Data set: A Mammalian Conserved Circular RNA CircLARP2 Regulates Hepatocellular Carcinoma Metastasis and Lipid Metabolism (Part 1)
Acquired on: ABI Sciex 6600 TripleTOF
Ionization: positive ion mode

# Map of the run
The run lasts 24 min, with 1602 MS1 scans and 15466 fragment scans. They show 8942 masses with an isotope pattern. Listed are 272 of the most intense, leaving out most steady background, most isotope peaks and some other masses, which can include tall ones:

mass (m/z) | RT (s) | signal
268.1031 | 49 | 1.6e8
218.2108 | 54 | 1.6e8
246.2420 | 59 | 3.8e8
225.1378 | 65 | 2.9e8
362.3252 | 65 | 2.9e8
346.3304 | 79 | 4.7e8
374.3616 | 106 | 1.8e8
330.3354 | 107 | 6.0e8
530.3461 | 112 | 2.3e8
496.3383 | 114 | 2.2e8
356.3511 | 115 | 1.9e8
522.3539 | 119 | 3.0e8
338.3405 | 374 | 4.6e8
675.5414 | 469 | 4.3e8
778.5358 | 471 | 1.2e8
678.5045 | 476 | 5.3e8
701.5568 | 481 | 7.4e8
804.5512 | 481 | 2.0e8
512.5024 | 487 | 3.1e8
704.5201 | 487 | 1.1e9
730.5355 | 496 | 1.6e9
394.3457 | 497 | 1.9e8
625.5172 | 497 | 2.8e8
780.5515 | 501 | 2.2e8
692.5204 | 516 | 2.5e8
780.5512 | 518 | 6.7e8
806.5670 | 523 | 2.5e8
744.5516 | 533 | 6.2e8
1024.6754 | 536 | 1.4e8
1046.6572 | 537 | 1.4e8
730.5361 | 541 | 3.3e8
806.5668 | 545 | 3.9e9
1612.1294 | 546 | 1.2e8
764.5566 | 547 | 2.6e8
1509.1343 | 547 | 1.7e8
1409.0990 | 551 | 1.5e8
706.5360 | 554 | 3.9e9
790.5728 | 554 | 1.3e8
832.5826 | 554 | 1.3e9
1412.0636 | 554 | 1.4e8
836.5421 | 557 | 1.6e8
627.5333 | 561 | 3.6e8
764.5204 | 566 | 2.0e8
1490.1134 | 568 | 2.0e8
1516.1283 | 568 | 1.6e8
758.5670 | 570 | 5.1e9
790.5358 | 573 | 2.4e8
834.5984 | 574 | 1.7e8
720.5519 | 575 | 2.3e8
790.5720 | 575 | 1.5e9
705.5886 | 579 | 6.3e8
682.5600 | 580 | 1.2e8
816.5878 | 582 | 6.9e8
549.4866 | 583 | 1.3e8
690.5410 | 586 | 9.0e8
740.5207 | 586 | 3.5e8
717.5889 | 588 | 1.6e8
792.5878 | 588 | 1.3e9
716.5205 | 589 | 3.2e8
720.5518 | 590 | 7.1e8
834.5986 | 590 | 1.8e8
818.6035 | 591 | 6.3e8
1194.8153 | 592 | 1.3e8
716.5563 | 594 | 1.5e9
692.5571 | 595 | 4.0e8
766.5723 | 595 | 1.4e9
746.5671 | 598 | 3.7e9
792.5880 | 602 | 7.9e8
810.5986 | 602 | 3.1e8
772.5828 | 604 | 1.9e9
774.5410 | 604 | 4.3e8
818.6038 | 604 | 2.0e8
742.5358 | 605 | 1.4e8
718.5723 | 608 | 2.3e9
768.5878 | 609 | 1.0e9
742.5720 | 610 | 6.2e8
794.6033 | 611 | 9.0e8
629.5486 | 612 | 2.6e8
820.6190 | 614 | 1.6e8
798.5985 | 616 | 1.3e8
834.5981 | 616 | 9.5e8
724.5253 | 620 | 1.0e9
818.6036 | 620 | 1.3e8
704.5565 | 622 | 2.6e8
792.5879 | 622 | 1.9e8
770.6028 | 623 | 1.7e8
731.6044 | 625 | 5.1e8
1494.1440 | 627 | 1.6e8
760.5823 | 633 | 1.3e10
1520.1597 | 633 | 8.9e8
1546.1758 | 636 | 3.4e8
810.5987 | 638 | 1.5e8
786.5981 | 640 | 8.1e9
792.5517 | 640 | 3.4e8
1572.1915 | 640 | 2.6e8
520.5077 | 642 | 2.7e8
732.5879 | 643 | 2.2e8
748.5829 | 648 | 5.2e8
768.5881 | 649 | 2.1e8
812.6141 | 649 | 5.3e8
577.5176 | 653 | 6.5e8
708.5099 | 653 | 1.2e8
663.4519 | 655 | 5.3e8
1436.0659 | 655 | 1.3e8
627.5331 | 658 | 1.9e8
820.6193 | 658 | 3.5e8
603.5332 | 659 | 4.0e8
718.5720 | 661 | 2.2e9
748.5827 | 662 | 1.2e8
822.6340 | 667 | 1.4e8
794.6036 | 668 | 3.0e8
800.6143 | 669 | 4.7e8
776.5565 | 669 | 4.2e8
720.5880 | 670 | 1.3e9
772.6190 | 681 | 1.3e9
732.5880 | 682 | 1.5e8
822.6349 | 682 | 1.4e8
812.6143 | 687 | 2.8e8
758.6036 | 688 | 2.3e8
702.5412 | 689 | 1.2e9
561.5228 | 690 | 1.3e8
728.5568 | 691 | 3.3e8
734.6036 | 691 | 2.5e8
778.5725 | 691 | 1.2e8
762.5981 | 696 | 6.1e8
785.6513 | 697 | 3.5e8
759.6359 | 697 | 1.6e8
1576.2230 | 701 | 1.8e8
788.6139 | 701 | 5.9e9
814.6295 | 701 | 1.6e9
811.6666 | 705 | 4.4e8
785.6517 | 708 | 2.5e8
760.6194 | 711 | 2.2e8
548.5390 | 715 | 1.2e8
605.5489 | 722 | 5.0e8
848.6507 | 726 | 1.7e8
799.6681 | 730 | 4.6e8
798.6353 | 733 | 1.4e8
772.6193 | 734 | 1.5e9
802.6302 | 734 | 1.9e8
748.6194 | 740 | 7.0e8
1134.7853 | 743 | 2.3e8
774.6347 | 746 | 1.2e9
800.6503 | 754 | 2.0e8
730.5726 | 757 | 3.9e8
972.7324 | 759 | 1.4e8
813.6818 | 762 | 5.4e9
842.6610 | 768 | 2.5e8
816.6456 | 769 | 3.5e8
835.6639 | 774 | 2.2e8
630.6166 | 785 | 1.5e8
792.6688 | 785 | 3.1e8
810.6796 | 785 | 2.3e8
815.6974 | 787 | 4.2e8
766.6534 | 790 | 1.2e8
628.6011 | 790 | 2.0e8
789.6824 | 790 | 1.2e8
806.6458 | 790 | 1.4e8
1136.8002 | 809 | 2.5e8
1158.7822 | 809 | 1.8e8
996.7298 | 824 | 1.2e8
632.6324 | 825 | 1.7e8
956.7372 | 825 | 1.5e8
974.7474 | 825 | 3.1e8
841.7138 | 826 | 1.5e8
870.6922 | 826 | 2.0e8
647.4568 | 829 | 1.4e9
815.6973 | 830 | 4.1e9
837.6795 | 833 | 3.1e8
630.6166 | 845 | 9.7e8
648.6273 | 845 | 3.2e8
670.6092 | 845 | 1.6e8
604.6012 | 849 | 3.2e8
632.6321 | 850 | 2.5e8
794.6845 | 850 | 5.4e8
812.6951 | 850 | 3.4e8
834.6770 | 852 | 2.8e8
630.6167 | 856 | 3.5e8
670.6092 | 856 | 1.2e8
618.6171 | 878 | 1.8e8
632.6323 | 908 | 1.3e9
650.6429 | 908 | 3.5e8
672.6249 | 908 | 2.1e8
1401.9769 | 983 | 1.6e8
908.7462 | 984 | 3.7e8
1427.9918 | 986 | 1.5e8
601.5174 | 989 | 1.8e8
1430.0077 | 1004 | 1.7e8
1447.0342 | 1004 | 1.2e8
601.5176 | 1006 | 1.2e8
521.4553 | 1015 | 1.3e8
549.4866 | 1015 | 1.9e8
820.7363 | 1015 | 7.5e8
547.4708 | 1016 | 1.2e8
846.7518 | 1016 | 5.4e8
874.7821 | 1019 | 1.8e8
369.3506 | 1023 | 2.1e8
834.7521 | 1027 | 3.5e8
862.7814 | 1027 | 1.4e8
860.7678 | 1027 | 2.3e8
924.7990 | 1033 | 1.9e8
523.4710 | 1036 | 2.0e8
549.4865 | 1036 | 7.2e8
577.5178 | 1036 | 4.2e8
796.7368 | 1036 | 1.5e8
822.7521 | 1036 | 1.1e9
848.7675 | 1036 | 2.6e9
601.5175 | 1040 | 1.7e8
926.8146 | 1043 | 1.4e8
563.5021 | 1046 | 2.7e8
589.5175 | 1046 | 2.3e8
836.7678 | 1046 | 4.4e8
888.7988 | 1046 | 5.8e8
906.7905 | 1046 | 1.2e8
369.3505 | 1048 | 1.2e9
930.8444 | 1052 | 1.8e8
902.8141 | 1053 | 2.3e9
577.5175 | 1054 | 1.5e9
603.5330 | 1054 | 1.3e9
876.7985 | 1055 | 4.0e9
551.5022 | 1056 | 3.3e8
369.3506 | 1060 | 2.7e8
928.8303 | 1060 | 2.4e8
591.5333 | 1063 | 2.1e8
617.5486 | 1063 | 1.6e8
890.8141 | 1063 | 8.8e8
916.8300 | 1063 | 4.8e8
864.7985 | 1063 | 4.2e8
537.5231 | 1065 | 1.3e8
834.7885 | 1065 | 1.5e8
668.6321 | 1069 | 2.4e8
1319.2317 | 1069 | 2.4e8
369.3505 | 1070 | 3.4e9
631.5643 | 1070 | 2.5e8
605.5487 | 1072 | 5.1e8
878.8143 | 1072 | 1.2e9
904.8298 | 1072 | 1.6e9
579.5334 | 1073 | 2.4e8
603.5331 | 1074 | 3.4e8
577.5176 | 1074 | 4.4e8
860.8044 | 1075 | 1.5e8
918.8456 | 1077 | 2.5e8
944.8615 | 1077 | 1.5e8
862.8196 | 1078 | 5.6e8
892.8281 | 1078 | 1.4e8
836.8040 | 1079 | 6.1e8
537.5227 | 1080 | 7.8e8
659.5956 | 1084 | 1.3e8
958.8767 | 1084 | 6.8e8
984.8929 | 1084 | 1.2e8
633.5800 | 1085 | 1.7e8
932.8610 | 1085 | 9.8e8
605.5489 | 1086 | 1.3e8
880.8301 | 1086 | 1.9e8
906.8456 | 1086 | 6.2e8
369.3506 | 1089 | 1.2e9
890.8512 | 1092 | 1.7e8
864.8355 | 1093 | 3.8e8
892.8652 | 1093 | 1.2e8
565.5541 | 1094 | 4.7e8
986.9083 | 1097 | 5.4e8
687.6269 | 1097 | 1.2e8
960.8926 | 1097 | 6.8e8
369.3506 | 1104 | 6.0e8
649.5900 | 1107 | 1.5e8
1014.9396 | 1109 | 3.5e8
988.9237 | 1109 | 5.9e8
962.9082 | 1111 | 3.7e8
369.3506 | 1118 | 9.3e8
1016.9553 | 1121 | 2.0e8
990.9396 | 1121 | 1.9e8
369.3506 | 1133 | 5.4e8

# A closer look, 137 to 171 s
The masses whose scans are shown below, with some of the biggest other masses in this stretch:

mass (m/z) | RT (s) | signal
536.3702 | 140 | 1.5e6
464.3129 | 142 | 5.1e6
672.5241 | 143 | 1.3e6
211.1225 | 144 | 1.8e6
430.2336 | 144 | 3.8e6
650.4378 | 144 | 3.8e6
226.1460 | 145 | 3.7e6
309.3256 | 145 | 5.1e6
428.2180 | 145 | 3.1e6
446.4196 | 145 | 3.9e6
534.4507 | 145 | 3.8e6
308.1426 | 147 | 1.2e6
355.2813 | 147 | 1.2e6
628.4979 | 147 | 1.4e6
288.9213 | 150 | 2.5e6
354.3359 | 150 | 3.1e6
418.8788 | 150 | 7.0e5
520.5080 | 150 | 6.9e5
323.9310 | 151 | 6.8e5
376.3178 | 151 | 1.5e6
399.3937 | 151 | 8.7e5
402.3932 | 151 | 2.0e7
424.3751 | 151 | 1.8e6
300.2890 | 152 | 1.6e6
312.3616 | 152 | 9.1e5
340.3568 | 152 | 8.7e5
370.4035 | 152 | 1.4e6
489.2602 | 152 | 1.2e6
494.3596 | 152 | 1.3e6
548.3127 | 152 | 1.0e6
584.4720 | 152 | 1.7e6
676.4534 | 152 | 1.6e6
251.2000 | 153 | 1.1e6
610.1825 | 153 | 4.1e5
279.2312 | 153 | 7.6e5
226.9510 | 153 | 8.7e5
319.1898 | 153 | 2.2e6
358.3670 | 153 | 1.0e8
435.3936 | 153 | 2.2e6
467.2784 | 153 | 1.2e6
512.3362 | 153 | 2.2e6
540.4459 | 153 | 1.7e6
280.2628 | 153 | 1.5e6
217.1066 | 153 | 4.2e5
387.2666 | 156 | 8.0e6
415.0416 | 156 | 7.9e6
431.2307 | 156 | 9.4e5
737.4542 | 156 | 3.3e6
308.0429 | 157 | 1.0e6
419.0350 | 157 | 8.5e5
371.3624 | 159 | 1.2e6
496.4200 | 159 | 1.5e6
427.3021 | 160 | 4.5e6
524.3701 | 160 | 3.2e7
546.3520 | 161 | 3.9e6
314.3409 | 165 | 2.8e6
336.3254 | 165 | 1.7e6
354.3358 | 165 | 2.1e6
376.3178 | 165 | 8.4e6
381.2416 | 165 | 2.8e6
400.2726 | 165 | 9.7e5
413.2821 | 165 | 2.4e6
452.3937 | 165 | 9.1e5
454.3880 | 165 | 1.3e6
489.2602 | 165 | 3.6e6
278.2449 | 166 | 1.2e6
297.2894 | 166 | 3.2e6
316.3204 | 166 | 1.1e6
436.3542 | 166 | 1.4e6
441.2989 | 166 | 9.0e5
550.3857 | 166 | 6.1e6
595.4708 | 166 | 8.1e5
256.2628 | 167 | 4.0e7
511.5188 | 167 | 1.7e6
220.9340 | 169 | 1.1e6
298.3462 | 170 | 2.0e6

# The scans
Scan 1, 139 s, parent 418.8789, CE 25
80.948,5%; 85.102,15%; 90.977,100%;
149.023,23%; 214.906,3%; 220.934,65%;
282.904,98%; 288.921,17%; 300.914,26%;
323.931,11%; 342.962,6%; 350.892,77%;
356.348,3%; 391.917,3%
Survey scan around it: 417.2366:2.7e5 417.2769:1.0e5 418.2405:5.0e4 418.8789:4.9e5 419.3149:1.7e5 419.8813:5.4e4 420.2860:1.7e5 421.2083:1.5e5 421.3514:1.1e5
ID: Reads as inorganic or metal-containing ion. (p = 0.80)

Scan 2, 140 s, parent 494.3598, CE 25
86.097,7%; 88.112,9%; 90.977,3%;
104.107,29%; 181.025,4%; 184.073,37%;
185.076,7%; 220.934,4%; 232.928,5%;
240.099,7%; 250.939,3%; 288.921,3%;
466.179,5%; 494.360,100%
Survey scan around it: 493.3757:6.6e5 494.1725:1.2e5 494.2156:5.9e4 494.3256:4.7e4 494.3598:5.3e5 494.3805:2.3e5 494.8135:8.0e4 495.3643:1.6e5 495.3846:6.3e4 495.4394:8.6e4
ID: Tentatively the lipid LPC O-17:1 (C25H52NO6P, [M+H]+). (p = 0.54) The spectrum may be mixed.
Peaks:
  86.097 C5H12N+
  88.112 C5H14N+
  104.107 C5H14NO+
  181.025 C5H10O5P+
  184.073 C5H15NO4P+
  240.099 C8H19NO5P+
  494.360 C25H53NO6P+ precursor

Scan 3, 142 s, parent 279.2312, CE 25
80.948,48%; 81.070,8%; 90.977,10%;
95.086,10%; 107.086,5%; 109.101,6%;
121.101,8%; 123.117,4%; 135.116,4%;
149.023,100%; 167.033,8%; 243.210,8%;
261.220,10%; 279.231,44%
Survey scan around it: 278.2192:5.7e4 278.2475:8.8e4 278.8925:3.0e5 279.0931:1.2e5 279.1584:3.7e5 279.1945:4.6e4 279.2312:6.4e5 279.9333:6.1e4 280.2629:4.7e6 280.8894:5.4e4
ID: The ion is C18H31O2+. Some main peaks are unassigned, so the spectrum may be mixed. The spectrum may be mixed.

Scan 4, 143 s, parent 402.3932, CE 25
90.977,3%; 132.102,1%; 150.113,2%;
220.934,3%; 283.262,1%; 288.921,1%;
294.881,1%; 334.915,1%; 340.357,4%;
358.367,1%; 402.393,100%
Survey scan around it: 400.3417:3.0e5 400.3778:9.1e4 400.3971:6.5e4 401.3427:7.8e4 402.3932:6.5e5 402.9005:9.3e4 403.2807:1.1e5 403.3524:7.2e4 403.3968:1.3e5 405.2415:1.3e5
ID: The ion is C24H52NO3+. This scan alone may not settle the call.

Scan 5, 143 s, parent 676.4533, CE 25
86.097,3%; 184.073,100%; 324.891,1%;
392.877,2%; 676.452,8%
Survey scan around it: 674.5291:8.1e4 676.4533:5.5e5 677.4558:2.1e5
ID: Best ion formula, uncertain: C35H67NO9P+.
Peaks:
  184.073 C5H15NO4P+
  676.452 C35H67NO9P+ precursor

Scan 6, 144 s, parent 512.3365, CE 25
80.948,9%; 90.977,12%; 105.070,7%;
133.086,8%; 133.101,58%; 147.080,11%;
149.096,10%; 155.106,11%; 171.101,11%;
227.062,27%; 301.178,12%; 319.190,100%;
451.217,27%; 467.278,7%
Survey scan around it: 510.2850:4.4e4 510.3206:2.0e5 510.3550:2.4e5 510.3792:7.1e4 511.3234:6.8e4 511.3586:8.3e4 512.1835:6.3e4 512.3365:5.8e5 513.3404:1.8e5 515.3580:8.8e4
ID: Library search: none. Tentative formulas, best first: C31H46NO5+, score 0.47. By mass alone: 155.106 C9H15O2+, 149.096 C10H13O+, 147.080 C10H11O+, 133.101 C10H13+, 133.086 C6H13O3+, 105.070 C8H9+.

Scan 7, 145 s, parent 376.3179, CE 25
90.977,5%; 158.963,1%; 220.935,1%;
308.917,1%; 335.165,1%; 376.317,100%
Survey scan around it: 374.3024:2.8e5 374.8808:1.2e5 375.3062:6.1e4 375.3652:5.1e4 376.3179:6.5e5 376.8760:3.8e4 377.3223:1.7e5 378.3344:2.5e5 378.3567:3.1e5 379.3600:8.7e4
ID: The ion is C22H43NNaO2+. This ion alone may not settle the call.

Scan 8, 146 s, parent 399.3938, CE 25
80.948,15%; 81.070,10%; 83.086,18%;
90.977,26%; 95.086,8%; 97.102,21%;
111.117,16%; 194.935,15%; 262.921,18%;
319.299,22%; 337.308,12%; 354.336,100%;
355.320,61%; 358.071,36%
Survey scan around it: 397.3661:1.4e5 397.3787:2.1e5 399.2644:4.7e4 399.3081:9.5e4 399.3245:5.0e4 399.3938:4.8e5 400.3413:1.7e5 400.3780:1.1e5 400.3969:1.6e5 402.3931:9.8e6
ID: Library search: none. No confident formula. Neutral losses: C2H7N to 354.336. By mass alone: 111.117 C8H15+, 97.102 C7H13+, 95.086 C7H11+, 83.086 C6H11+, 81.070 C6H9+.

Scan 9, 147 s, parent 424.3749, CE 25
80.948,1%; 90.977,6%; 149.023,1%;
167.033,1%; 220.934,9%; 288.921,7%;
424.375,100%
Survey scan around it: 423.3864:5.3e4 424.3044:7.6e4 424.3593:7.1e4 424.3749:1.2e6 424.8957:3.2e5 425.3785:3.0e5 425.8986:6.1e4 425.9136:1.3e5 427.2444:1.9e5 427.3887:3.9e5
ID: The ion is C24H51NNaO3+. This ion alone may not settle the call.

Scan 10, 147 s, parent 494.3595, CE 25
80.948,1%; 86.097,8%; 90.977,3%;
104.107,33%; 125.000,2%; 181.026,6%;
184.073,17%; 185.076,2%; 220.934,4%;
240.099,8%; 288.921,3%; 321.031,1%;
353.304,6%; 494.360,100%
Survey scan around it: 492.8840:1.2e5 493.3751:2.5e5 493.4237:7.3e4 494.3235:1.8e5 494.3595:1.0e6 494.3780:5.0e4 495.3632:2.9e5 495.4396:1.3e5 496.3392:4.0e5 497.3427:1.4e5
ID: Likely formula C25H52NO6P ([M+H]+, ion C25H53NO6P+). (p = 0.94). Class: Glycerophospholipids.
Peaks:
  86.097 C5H12N+
  104.107 C5H14NO+
  125.000 C2H6O4P+
  181.026 C5H10O5P+
  184.073 C5H15NO4P+
  240.099 C8H19NO5P+
  494.360 C25H53NO6P+ precursor

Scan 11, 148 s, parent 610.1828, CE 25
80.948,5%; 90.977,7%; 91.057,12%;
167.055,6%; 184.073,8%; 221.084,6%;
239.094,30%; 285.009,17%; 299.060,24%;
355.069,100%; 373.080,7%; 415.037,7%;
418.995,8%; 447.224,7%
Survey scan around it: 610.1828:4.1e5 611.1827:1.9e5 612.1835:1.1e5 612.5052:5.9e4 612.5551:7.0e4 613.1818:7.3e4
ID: Reads as siloxane background ion. (p = 0.95)

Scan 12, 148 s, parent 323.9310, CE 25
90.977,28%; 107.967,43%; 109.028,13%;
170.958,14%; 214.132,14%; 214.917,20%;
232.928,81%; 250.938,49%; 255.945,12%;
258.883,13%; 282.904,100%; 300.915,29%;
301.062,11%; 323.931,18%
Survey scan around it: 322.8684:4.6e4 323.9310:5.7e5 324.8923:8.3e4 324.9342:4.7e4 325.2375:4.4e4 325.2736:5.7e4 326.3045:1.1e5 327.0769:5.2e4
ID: Reads as inorganic or metal-containing ion. (p = 0.80)

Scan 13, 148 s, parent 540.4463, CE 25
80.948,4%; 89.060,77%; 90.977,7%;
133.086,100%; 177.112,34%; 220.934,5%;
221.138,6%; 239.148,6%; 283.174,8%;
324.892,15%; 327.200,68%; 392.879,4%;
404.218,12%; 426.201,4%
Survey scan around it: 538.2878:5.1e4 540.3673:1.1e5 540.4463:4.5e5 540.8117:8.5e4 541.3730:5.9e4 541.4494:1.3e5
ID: Tentatively CCCCCCCCCCCCCCOCCOCCOCCOCCOCCOCCOCCO or a related isomer (C28H58O8, [M+NH4]+). (p = 0.58). Class: Organooxygen compounds.
Peaks:
  239.148 C10H23O6+

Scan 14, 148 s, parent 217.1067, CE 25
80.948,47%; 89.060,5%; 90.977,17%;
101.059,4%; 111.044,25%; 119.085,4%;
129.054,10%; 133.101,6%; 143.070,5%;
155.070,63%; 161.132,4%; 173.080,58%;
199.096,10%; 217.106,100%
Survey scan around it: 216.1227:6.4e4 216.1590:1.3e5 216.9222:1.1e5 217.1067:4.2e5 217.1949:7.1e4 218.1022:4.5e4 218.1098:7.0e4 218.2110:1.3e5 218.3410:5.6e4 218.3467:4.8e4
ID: Likely formula C10H16O5 ([M+H]+, ion C10H17O5+). (p = 0.79).
Peaks:
  89.060 C4H9O2+
  101.059 C5H9O2+
  111.044 C6H7O2+
  119.085 C9H11+
  129.054 C6H9O3+ (C4H8O2 lost)
  143.070 C7H11O3+ (C3H6O2 lost)
  155.070 C8H11O3+ (C2H6O2 lost)
  173.080 C8H13O4+ (C2H4O lost)
  199.096 C10H15O4+ (H2O lost)
  217.106 C10H17O5+ precursor
Structure candidates, most likely first:
  Lactone G (AA-DEG), O=C1CCCCC(=O)OCCOCCO1 as [M+H]+: 0.29
  bis(2-hydroxyethyl) hexanedioate, O=C(CCCCC(=O)OCCO)OCCO as [M+H-H2O]+: 0.05
  other: 0.66

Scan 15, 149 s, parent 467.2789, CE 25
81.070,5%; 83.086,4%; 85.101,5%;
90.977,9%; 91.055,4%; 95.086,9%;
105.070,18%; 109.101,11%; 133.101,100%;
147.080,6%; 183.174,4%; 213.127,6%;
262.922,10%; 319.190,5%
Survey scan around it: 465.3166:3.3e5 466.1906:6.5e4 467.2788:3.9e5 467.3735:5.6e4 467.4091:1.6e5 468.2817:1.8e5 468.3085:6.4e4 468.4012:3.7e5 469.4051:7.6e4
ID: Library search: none. Tentative formulas, best first: C29H39O5+, score 0.38; C30H35N4O+, score 0.26. By mass alone: 147.080 C10H11O+, 133.101 C10H13+, 109.101 C8H13+, 105.070 C8H9+, 95.086 C7H11+, 85.101 C6H13+.

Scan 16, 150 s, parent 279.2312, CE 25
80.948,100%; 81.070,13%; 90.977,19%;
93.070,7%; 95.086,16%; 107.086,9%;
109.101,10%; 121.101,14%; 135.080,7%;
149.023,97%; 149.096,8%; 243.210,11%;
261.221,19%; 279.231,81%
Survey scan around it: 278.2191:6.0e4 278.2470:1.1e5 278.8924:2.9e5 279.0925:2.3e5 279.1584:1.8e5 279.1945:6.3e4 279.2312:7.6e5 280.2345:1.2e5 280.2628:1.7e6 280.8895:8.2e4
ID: The ion is C18H31O2+. The spectrum may be mixed.

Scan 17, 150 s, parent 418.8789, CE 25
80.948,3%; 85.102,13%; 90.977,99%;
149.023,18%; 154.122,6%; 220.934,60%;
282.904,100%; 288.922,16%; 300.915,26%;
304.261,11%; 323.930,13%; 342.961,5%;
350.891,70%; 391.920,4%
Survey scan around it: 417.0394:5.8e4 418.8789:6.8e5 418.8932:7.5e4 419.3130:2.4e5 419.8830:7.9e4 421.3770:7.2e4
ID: Reads as inorganic or metal-containing ion. (p = 0.80)

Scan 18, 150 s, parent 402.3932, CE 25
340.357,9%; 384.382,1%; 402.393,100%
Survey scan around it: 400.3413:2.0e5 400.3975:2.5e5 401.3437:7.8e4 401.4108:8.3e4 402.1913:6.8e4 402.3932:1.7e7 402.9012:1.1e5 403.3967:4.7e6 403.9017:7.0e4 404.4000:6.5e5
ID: Likely formula C24H51NO3 ([M+H]+, ion C24H52NO3+). (p = 0.95). Class: Organonitrogen compounds.
Peaks:
  340.357 C22H46NO+ (C2H6O2 lost)
  402.393 C24H52NO3+ precursor
Structure candidates for C24H51NO3 [M+H]+, most likely first:
  2-[2-(2-hydroxyethoxy)ethyl-octadecylamino]ethanol, CCCCCCCCCCCCCCCCCCN(CCO)CCOCCO: 0.49
  other: 0.51

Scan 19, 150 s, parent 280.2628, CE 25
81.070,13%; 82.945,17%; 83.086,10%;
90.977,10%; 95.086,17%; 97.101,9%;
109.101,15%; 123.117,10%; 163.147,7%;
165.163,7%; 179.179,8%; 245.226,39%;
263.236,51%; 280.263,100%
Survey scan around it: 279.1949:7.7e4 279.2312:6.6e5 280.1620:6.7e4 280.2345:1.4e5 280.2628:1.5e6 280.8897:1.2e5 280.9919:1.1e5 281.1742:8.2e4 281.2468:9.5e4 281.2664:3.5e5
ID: Tentatively the lipid FA 18:2 amide (C18H33NO, [M+H]+). (p = 0.61).
Peaks:
  81.070 C6H9+
  83.086 C6H11+
  95.086 C7H11+
  97.101 C7H13+
  109.101 C8H13+
  123.117 C9H15+
  163.147 C12H19+
  165.163 C12H21+
  179.179 C13H23+
  245.226 C18H29+ (H2O + NH3 lost)
  263.236 C18H31O+ (NH3 lost)
  280.263 C18H34NO+ precursor

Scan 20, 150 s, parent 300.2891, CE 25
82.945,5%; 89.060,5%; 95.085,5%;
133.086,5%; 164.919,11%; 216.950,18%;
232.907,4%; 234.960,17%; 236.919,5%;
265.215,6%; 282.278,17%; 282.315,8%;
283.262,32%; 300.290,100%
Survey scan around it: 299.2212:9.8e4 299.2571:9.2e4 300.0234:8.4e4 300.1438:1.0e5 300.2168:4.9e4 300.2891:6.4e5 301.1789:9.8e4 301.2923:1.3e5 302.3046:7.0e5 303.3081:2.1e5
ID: The ion is C18H38NO2+.

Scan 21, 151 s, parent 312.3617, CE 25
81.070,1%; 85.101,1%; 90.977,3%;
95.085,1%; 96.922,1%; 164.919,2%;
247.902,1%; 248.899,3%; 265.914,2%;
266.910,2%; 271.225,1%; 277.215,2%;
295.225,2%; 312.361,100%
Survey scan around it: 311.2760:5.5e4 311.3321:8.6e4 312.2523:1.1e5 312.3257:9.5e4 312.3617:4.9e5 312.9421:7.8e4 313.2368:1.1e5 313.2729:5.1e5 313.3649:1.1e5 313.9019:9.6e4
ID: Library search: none. No confident formula. By mass alone: 95.085 C7H11+, 85.101 C6H13+, 81.070 C6H9+.

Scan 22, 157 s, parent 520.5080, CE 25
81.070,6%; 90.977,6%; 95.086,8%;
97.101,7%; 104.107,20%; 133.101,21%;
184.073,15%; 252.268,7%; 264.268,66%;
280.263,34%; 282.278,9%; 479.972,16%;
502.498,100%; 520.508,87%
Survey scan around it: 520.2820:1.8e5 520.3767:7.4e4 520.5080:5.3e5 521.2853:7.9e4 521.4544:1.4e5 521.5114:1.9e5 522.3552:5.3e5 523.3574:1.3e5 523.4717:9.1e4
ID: Lipid: Cer 18:1;O2/16:0 (C34H67NO3, [M+H-H2O]+).
Peaks:
  81.070 C6H9+
  95.086 C7H11+
  97.101 C7H13+
  133.101 C10H13+
  252.268 C17H34N+
  264.268 C18H34N+
  280.263 C18H34NO+
  282.278 C18H36NO+
  502.498 C34H64NO+ (H2O lost)
  520.508 C34H66NO2+ precursor

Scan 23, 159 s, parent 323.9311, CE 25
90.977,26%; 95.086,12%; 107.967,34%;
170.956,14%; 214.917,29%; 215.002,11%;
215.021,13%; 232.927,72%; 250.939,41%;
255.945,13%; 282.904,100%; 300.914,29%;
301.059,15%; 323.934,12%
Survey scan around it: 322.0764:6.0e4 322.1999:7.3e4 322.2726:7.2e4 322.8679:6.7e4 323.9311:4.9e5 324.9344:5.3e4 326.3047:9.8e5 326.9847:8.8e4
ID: Reads as inorganic or metal-containing ion. (p = 0.80)

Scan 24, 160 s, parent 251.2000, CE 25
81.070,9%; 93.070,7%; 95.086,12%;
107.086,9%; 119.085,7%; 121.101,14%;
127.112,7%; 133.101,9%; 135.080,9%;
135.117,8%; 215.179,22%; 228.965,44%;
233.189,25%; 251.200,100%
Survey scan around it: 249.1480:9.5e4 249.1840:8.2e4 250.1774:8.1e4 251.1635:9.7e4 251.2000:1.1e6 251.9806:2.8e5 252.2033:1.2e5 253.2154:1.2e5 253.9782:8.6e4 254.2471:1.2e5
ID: The ion is C16H27O2+. (p = 1.00).
Peaks:
  81.070 C6H9+
  93.070 C7H9+
  95.086 C7H11+
  107.086 C8H11+
  119.085 C9H11+
  121.101 C9H13+
  127.112 C8H15O+
  133.101 C10H13+
  135.080 C9H11O+
  135.117 C10H15+
  215.179 C16H23+ (2 H2O lost)
  233.189 C16H25O+ (H2O lost)
  251.200 C16H27O2+ precursor

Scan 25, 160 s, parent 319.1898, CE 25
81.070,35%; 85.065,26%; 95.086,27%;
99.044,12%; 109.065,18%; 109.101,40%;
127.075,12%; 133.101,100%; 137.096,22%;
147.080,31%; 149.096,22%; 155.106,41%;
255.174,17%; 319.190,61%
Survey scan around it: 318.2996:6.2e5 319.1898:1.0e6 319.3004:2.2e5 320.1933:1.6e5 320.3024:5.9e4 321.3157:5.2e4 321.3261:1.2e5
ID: The ion is C19H27O4+. (p = 0.96).
Peaks:
  81.070 C6H9+
  85.065 C5H9O+
  95.086 C7H11+
  99.044 C5H7O2+
  109.065 C7H9O+
  109.101 C8H13+
  127.075 C7H11O2+
  133.101 C10H13+
  137.096 C9H13O+
  147.080 C10H11O+
  149.096 C10H13O+
  155.106 C9H15O2+
  255.174 C18H23O+ (CH2O2 + H2O lost)
  319.190 C19H27O4+ precursor

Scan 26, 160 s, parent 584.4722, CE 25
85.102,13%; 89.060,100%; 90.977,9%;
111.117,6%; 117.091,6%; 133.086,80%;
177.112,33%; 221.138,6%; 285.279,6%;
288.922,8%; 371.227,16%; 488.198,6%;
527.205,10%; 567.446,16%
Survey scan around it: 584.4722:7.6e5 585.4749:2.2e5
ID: Tentatively CCCCCCCCCCCCCCOCCOCCOCCOCCOCCOCCOCCOCCO or a related isomer (C30H62O9, [M+NH4]+). (p = 0.63). Class: Organooxygen compounds.
Peaks:
  85.102 C6H13+
  89.060 C4H9O2+
  111.117 C8H15+
  117.091 C6H13O2+
  133.086 C6H13O3+
  177.112 C8H17O4+
  221.138 C10H21O5+
  285.279 C18H37O2+
  371.227 C16H35O9+
  567.446 C30H63O9+ (NH3 lost)

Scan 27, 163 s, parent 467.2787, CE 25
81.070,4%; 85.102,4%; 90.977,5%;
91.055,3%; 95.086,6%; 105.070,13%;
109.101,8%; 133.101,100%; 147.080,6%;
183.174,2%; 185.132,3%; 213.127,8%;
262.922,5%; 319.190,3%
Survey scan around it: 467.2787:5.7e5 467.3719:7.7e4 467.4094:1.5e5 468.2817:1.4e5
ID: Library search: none. Tentative formulas, best first: C29H39O5+, score 0.54. If C29H39O5+: fragments: 213.127 C15H17O+, 147.080 C10H11O+, 133.101 C10H13+, 109.101 C8H13+, 105.070 C8H9+, 95.086 C7H11+.

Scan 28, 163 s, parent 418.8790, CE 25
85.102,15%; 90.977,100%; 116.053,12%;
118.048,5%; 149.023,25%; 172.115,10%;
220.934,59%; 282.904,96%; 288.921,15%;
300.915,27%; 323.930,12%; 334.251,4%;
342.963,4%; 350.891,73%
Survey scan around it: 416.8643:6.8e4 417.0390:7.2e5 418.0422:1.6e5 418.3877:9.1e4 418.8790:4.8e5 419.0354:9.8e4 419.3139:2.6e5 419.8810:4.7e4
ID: Reads as inorganic or metal-containing ion. (p = 0.80)

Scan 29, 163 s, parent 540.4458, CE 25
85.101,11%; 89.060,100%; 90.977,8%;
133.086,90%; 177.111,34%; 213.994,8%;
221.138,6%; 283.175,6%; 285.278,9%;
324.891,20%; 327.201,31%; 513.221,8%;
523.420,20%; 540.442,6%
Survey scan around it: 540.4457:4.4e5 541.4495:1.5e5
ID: Tentatively CCCCCCCCCCCCCCOCCOCCOCCOCCOCCOCCOCCO or a related isomer (C28H58O8, [M+NH4]+). (p = 0.57). Class: Organooxygen compounds.
Peaks:
  85.101 C6H13+
  283.175 C12H27O7+
  327.201 C14H31O8+
  523.420 C28H59O8+ (NH3 lost)
  540.442 C28H62NO8+ precursor

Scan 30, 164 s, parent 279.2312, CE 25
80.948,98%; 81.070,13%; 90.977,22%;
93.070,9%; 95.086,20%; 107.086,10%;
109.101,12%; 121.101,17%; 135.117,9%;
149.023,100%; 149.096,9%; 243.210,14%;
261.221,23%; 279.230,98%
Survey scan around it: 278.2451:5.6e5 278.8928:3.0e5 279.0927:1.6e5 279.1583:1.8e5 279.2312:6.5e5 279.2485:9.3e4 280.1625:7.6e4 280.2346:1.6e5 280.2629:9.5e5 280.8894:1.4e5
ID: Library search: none. No confident formula. By mass alone: 149.096 C10H13O+, 135.117 C10H15+, 121.101 C9H13+, 109.101 C8H13+, 107.086 C8H11+, 95.086 C7H11+, 93.070 C7H9+, 81.070 C6H9+. The spectrum may be mixed.

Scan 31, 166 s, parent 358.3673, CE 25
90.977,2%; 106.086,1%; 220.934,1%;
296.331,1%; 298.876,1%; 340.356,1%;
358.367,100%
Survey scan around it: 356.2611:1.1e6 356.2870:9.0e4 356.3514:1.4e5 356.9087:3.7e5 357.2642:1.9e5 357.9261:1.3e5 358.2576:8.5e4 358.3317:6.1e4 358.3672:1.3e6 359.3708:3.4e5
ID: Best ion formula, uncertain: C22H48NO2+.

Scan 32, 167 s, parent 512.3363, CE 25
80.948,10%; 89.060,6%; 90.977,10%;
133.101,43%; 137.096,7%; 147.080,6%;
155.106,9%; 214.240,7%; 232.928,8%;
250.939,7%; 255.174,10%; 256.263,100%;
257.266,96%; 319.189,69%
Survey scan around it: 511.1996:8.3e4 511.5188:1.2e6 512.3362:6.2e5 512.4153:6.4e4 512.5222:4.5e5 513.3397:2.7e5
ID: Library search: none. No confident formula. By mass alone: 155.106 C9H15O2+, 147.080 C10H11O+, 137.096 C9H13O+, 133.101 C10H13+, 89.060 C4H9O2+.

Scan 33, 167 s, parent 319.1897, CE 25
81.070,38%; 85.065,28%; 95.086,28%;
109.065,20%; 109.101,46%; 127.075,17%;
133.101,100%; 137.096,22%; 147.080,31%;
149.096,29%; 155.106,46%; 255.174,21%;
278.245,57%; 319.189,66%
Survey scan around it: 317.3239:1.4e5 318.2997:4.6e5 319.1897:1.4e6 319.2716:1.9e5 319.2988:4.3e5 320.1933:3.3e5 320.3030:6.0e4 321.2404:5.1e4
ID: The ion is C19H27O4+. (p = 0.96).
Peaks:
  81.070 C6H9+
  85.065 C5H9O+
  95.086 C7H11+
  109.065 C7H9O+
  109.101 C8H13+
  127.075 C7H11O2+
  133.101 C10H13+
  137.096 C9H13O+
  147.080 C10H11O+
  149.096 C10H13O+
  155.106 C9H15O2+
  255.174 C18H23O+ (CH2O2 + H2O lost)
  319.189 C19H27O4+ precursor

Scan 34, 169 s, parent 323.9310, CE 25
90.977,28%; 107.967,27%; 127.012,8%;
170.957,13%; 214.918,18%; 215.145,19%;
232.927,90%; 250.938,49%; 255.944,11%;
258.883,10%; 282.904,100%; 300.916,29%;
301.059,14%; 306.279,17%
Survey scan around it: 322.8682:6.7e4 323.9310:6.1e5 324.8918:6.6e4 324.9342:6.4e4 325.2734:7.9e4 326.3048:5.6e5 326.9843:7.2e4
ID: Reads as inorganic or metal-containing ion. (p = 0.80)

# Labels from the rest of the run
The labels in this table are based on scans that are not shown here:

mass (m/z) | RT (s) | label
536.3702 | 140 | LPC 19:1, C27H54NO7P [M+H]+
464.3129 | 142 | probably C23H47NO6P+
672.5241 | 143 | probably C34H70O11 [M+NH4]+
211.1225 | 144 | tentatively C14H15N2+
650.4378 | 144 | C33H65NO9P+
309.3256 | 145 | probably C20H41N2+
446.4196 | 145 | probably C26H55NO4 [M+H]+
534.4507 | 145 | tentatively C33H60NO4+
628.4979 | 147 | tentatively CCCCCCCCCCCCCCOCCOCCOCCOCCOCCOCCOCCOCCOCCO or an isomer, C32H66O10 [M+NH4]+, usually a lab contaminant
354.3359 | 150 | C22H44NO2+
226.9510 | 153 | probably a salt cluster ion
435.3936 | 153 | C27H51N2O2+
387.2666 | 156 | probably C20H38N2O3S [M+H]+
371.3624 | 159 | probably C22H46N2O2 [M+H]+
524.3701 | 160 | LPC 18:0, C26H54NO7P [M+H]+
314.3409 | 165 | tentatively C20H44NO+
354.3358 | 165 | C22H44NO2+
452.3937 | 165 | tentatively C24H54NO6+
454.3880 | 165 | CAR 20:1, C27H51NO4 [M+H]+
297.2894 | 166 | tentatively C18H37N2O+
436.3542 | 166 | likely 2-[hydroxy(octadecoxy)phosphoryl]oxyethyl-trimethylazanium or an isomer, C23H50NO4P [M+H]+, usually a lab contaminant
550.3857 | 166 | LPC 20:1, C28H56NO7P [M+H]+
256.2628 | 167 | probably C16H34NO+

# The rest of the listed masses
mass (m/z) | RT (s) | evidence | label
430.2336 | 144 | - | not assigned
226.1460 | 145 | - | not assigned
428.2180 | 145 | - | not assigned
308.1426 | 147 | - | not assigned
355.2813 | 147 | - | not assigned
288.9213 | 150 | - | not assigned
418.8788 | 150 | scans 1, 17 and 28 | probably an inorganic or metal-containing ion
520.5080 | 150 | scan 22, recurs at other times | Cer 18:1;O2/16:0, C34H67NO3 [M+H-H2O]+ (perhaps background, or a peak's tail)
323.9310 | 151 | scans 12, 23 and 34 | probably an inorganic or metal-containing ion
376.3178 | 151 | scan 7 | probably C22H43NNaO2+
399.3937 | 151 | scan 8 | not assigned
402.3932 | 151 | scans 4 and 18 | probably C24H51NO3 [M+H]+
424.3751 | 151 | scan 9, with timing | probably [M+Na]+ of the molecule that gives 402.3932 (C24H51NO3)
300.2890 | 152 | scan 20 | probably C18H38NO2+
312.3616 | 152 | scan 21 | not assigned
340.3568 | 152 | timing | probably an in-source fragment of the molecule that gives 402.3932 (C24H51NO3)
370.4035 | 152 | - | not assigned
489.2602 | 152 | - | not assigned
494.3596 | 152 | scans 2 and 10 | tentatively LPC O-17:1, C25H52NO6P [M+H]+ (the spectrum may be mixed)
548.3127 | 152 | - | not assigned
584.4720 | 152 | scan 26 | tentatively CCCCCCCCCCCCCCOCCOCCOCCOCCOCCOCCOCCOCCO or an isomer, C30H62O9 [M+NH4]+, usually a lab contaminant
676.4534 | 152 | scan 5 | tentatively C35H67NO9P+
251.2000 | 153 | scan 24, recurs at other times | C16H27O2+ (perhaps background, or a peak's tail)
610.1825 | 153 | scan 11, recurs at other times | probably a siloxane background ion (perhaps background, or a peak's tail)
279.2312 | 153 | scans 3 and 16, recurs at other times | probably C18H31O2+ (the spectrum may be mixed) (perhaps background, or a peak's tail)
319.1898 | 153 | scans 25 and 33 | C19H27O4+
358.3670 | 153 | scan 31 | tentatively C22H48NO2+
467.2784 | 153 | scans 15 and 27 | not assigned
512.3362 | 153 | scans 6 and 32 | not assigned
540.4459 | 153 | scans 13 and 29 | tentatively CCCCCCCCCCCCCCOCCOCCOCCOCCOCCOCCOCCO or an isomer, C28H58O8 [M+NH4]+, usually a lab contaminant
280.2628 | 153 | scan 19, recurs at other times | tentatively FA 18:2 amide, C18H33NO [M+H]+ (perhaps background, or a peak's tail)
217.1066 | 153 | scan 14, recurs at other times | probably C10H16O5 [M+H]+ (perhaps background, or a peak's tail)
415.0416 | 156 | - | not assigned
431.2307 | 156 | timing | probably [M+2Na-H]+ of the molecule that gives 387.2666 (C20H38N2O3S)
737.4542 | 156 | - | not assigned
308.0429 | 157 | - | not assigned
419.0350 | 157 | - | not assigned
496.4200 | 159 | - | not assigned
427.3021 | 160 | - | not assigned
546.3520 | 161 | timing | probably [M+Na]+ of the molecule that gives 524.3701 (LPC 18:0)
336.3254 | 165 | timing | probably [M+H-H2O]+ of the molecule that gives 354.3358 (C22H43NO2)
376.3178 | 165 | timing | probably [M+Na]+ of the molecule that gives 354.3358 (C22H43NO2)
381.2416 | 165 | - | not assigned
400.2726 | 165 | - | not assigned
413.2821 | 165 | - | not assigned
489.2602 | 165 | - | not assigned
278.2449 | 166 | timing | probably [M+Na]+ of the molecule that gives 256.2628 (C16H33NO)
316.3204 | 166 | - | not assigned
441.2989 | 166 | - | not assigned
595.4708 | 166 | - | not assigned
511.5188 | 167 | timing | probably [2M+H]+ of the molecule that gives 256.2628 (C16H33NO)
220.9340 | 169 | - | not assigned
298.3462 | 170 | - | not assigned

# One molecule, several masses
- At 151 s, 3 masses probably come from one molecule, C24H51NO3: 402.3932 [M+H]+, 424.3751 [M+Na]+ and 340.3568 fragment.
- At 156 s, 2 masses probably come from one molecule, C20H38N2O3S: 387.2666 [M+H]+ and 431.2307 [M+2Na-H]+.
- At 160 s, 2 masses probably come from one molecule, LPC 18:0 (C26H54NO7P): 524.3701 [M+H]+ and 546.3520 [M+Na]+.
- At 165 s, 3 masses probably come from one molecule, C22H43NO2: 354.3358 [M+H]+, 376.3178 [M+Na]+ and 336.3254 [M+H-H2O]+.
- At 167 s, 3 masses probably come from one molecule, C16H33NO: 256.2628 [M+H]+, 278.2449 [M+Na]+ and 511.5188 [2M+H]+.